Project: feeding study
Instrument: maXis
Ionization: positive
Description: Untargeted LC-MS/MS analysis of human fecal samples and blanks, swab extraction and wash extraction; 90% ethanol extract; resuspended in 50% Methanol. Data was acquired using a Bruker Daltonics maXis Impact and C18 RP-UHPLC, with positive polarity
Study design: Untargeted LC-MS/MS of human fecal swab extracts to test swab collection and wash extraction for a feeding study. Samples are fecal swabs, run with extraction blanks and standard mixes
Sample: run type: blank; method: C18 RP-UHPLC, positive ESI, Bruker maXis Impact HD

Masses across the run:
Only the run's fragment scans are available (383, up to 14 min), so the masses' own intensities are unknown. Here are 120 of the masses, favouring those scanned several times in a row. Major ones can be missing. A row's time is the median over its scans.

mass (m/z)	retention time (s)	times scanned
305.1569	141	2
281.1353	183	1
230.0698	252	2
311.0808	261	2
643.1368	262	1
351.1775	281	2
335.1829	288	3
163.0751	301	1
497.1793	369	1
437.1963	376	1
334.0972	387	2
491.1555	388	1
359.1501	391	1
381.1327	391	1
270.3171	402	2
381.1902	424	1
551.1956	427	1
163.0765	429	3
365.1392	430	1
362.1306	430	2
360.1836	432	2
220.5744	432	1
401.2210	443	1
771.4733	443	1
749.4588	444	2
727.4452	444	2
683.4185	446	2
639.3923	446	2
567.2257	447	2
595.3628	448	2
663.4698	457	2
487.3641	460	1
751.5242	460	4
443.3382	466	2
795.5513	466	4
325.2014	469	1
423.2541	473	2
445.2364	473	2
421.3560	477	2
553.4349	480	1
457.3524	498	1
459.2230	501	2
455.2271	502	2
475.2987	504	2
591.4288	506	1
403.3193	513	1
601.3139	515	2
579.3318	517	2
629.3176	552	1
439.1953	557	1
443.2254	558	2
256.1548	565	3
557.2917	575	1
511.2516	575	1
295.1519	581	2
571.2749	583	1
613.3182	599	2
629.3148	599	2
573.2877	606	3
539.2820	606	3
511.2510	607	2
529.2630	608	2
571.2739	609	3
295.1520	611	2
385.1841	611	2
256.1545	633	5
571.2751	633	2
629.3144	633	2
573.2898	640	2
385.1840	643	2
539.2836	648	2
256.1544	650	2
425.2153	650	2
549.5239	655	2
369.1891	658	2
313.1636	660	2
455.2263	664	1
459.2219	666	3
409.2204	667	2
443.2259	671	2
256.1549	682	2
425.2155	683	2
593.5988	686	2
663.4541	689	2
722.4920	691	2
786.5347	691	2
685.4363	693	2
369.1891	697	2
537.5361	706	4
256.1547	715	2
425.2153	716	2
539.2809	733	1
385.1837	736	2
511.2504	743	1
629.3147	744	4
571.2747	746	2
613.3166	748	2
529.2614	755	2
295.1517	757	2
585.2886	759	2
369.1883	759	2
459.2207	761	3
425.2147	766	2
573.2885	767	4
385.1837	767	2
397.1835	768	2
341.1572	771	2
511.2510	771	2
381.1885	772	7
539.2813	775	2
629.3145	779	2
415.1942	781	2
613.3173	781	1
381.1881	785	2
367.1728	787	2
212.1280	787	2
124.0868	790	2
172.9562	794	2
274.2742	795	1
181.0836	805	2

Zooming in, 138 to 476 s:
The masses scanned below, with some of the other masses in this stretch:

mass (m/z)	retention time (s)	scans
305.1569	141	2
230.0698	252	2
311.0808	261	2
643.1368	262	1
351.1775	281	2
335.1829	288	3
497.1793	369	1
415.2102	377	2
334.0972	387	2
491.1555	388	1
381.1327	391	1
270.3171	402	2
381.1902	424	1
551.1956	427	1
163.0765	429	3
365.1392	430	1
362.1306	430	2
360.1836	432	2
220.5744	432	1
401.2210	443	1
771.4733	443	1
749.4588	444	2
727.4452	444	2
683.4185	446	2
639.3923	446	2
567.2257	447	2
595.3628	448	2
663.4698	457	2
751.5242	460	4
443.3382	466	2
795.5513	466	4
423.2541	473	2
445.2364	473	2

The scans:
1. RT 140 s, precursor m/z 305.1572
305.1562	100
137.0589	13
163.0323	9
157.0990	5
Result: [M+Na]+ of C12H26O7; best candidate, uncertain: Hexaethylene glycol, OCCOCCOCCOCCOCCOCCO. Another ion of the same compound would help confirm this. Confidence 0.64.

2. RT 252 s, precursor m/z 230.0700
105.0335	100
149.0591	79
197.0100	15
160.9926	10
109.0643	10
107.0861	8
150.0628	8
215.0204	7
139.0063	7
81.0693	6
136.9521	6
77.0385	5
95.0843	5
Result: Candidate ion formulas, none certain: C9H13ClN3O2+, score 0.12.

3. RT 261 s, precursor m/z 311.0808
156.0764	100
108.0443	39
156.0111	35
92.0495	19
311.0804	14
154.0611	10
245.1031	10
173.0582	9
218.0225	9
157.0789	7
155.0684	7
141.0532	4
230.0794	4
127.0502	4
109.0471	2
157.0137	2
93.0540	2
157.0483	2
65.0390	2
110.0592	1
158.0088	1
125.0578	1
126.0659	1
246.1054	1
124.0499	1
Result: Likely Sulfadimethoxine, COc1cc(NS(=O)(=O)c2ccc(N)cc2)nc(OC)n1 (C12H14N4O4S, [M+H]+). Confidence 0.79. Class: Benzene and substituted derivatives.
Structure candidates for C12H14N4O4S [M+H]+, most likely first:
  0.79 Sulfadimethoxine, COc1cc(NS(=O)(=O)c2ccc(N)cc2)nc(OC)n1
  0.09 sulphamoprine, COc1cc(OC)nc(NS(=O)(=O)c2ccc(N)cc2)n1
  0.05 Sulfadoxine, COc1ncnc(NS(=O)(=O)c2ccc(N)cc2)c1OC
  0.07 something else
Peaks:
  92.0495 C6H6N+ from *c1ccc(N)cc1
  108.0443 C6H6NO+
  154.0611 C6H8N3O2+ from *Nc1cc(OC)nc(OC)n1
  156.0111 C6H6NO2S+ from *S(=O)(=O)c1ccc(N)cc1
  156.0764 C6H10N3O2+ from *Nc1cc(OC)nc(OC)n1
  218.0225 C6H8N3O4S+ from *S(=O)(=O)Nc1cc(OC)nc(OC)n1
  245.1031 C12H13N4O2+ (loss of H2O2S)
  311.0804 C12H15N4O4S+ precursor

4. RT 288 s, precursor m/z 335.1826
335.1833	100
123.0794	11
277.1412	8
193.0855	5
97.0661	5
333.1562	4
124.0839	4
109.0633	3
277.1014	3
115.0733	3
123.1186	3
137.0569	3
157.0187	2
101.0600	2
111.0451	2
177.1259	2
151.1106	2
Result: Fragments with one fitting formula: 97.0661 C6H9O+.

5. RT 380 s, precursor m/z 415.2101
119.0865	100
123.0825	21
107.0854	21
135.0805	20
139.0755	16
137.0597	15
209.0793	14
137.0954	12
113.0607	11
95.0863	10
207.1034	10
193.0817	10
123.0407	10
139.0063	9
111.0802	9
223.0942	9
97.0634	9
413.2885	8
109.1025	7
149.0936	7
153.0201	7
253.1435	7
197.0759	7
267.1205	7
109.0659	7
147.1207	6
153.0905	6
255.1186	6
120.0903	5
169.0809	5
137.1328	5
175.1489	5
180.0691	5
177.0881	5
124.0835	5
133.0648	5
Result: Best ion formula, uncertain: C22H32NaO6+. Confidence 0.59.
Structure candidates for C22H32O6 [M+Na]+, most likely first:
  0.34 CC(=O)OC1(C)C(OC(=O)C2(C)OC2C)CCC2(C)CC(=O)C(=C(C)C)CC21
  0.66 something else
Peaks:
  95.0863 C7H11+
  107.0854 C8H11+
  109.0659 C7H9O+
  109.1025 C8H13+
  111.0802 C7H11O+
  113.0607 C6H9O2+
  119.0865 C9H11+
  133.0648 C9H9O+
  135.0805 C9H11O+
  137.1328 C10H17+
  139.0755 C8H11O2+
  149.0936 C8H14NaO+
  153.0905 C9H13O2+
  175.1489 C13H19+
  207.1034 C12H15O3+

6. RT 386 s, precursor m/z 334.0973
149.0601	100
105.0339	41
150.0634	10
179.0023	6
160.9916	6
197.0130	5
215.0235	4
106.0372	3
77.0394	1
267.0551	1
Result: No confident match or formula.

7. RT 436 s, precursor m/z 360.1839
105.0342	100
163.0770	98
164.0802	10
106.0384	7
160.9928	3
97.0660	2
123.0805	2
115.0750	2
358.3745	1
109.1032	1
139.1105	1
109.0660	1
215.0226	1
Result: Likely Di(propylene glycol) dibenzoate, CC(COCC(C)OC(=O)c1ccccc1)OC(=O)c1ccccc1 or a close isomer (C20H22O5, [M+NH4]+). Confidence 0.83.
Structure candidates for C20H22O5 [M+NH4]+, most likely first:
  0.42 Di(propylene glycol) dibenzoate, CC(COCC(C)OC(=O)c1ccccc1)OC(=O)c1ccccc1
  0.14 2-(2-benzoyloxypropoxy)propyl benzoate, CC(COC(=O)c1ccccc1)OCC(C)OC(=O)c1ccccc1
  0.06 2-(1-benzoyloxypropan-2-yloxy)propyl benzoate, CC(COC(=O)c1ccccc1)OC(C)COC(=O)c1ccccc1
  0.04 3-(3-benzoyloxypropoxy)propyl benzoate, O=C(OCCCOCCCOC(=O)c1ccccc1)c1ccccc1
  0.34 something else
Peaks:
  105.0342 C7H5O+
  163.0770 C10H11O2+

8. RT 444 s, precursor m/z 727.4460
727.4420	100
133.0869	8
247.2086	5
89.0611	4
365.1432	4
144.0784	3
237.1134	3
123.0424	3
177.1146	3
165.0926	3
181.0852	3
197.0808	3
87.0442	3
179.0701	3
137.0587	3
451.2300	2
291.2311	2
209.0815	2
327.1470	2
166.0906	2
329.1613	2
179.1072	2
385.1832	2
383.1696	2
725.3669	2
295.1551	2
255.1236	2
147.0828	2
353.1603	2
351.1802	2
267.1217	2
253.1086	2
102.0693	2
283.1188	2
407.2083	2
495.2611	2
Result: Fragments with one fitting formula: 89.0611 C4H9O2+, 87.0442 C4H7O2+. Commonly read as 89.0611 (polyethylene glycol unit), though other structures fit.

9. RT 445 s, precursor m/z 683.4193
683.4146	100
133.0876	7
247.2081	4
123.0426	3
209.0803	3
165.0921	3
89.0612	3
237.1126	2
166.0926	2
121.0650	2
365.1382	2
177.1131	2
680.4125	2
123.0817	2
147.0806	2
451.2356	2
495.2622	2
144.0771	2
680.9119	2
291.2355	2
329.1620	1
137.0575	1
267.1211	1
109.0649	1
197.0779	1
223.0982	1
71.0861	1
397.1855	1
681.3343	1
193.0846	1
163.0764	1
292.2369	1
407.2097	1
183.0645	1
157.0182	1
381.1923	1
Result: Fragments with one fitting formula: 89.0612 C4H9O2+, 71.0861 C5H11+. Commonly read as 89.0612 (polyethylene glycol unit), though other structures fit.

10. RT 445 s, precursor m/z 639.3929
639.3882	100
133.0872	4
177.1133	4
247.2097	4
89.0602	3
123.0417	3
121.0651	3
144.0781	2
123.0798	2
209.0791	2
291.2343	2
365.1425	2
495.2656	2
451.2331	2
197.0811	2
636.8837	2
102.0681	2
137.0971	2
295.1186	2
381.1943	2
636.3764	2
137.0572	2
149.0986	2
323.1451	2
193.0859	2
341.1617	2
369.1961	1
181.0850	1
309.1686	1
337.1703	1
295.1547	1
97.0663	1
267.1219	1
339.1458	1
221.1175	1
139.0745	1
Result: Fragments with one fitting formula: 97.0663 C6H9O+, 89.0602 C4H9O2+. Commonly read as 89.0602 (polyethylene glycol unit), though other structures fit.

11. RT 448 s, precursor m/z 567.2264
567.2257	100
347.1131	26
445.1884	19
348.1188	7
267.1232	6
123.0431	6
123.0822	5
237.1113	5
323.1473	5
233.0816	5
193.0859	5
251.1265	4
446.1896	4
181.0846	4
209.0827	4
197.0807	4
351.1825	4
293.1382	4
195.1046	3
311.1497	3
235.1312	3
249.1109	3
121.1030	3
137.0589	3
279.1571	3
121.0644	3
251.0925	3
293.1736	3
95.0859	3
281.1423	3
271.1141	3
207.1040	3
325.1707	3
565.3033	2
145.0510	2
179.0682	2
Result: Candidate ion formulas, none certain: C28H39O10S+, score 0.22. Fragments with one fitting formula: 95.0859 C7H11+.

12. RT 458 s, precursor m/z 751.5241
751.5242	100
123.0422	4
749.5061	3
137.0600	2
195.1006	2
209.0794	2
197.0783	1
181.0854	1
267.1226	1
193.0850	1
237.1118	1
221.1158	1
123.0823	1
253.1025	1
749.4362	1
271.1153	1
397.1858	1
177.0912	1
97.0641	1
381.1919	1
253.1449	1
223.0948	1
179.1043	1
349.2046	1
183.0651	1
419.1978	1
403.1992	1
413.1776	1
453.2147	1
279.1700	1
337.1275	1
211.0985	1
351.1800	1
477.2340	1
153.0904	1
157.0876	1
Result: Best ion formula, uncertain: C37H76NaO13+. Another ion of the same compound would help confirm this. Confidence 0.59.
Peaks:
  97.0641 C6H9O+
  153.0904 C9H13O2+
  157.0876 C8H13O3+
  211.0985 C11H15O4+
  253.1449 C14H21O4+
  349.2046 C20H29O5+
  751.5242 C37H76NaO13+ precursor

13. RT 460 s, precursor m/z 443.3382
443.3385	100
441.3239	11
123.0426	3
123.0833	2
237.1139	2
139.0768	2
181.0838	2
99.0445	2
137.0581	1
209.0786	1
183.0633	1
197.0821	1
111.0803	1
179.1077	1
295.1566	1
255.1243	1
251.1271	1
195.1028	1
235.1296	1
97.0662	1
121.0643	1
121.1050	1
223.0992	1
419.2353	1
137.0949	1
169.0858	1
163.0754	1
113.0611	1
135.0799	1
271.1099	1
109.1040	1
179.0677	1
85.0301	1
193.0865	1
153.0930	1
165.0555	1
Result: Fragments with one fitting formula: 113.0611 C6H9O2+, 97.0662 C6H9O+, 85.0301 C4H5O2+.

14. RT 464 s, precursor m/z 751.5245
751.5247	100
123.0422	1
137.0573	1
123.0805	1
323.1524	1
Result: Best ion formula, uncertain: C37H76NaO13+. Another ion of the same compound would help confirm this. Confidence 0.54.
Peaks:
  323.1524 C17H23O6+
  751.5247 C37H76NaO13+ precursor

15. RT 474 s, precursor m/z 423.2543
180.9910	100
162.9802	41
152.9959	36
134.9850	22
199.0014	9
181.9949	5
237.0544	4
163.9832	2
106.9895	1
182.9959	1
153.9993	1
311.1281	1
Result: [M+H]+ of C20H39O7P; best candidate, uncertain: dibutyl 2-dibutoxyphosphorylbutanedioate, CCCCOC(=O)CC(C(=O)OCCCC)P(=O)(OCCCC)OCCCC. A better scan would help confirm this. Confidence 0.51.
Structure candidates for C20H39O7P [M+H]+, most likely first:
  0.51 dibutyl 2-dibutoxyphosphorylbutanedioate, CCCCOC(=O)CC(C(=O)OCCCC)P(=O)(OCCCC)OCCCC
  0.49 something else
Peaks:
  134.9850 C3H4O4P+
  152.9959 C3H6O5P+
  162.9802 C4H4O5P+
  180.9910 C4H6O6P+

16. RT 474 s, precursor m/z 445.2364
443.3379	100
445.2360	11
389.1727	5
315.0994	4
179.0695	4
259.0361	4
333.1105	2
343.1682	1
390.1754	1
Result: Elutes with scan 15, and together they fit one molecule, C20H39O7P, as [M+H]+ there and [M+Na]+ here. So this ion is probably C20H39NaO7P+.

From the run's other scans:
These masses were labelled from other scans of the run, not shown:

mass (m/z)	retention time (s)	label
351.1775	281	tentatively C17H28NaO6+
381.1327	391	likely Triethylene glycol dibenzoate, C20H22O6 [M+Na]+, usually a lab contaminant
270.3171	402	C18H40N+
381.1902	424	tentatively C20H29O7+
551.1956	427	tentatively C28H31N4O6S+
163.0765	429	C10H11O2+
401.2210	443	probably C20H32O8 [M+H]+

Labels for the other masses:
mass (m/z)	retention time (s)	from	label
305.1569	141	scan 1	tentatively Hexaethylene glycol, C12H26O7 [M+Na]+, usually a lab contaminant
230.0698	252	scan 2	unlabelled
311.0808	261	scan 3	likely Sulfadimethoxine, C12H14N4O4S [M+H]+, often an added standard
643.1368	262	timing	probably [2M+Na]+ of the molecule that gives 311.0808 (likely Sulfadimethoxine), often an added standard
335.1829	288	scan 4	unlabelled
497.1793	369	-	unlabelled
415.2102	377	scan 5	tentatively C22H32NaO6+
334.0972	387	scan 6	unlabelled
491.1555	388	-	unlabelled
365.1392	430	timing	probably [M+Na]+ of the molecule that gives 360.1836 (likely Di(propylene glycol) dibenzoate or an isomer), usually a lab contaminant
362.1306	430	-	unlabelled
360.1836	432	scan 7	likely Di(propylene glycol) dibenzoate or an isomer, C20H22O5 [M+NH4]+, usually a lab contaminant
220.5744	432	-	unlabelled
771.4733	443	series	likely an ethoxylated polymer, in a series with steps of C2H4O
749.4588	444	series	likely an ethoxylated polymer, in a series with steps of C2H4O
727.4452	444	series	likely an ethoxylated polymer, in a series with steps of C2H4O
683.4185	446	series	likely an ethoxylated polymer, in a series with steps of C2H4O
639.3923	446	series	likely an ethoxylated polymer, in a series with steps of C2H4O
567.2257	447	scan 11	unlabelled
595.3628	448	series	likely an ethoxylated polymer, in a series with steps of C2H4O
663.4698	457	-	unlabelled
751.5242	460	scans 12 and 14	tentatively C37H76NaO13+
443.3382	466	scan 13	unlabelled
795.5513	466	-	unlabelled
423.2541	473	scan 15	tentatively dibutyl 2-dibutoxyphosphorylbutanedioate, C20H39O7P [M+H]+, usually a lab contaminant
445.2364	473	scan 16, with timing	probably [M+Na]+ of the molecule that gives 423.2541 (tentatively dibutyl 2-dibutoxyphosphorylbutanedioate), usually a lab contaminant

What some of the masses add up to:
- At 261 s, 2 masses probably come from one molecule, likely Sulfadimethoxine (C12H14N4O4S), often an added standard: 311.0808 [M+H]+ and 643.1368 [2M+Na]+.
- At 432 s, 2 masses probably come from one molecule, likely Di(propylene glycol) dibenzoate or an isomer (C20H22O5), usually a lab contaminant: 360.1836 [M+NH4]+ and 365.1392 [M+Na]+.
- At 473 s, 2 masses probably come from one molecule, tentatively dibutyl 2-dibutoxyphosphorylbutanedioate (C20H39O7P), usually a lab contaminant: 423.2541 [M+H]+ and 445.2364 [M+Na]+.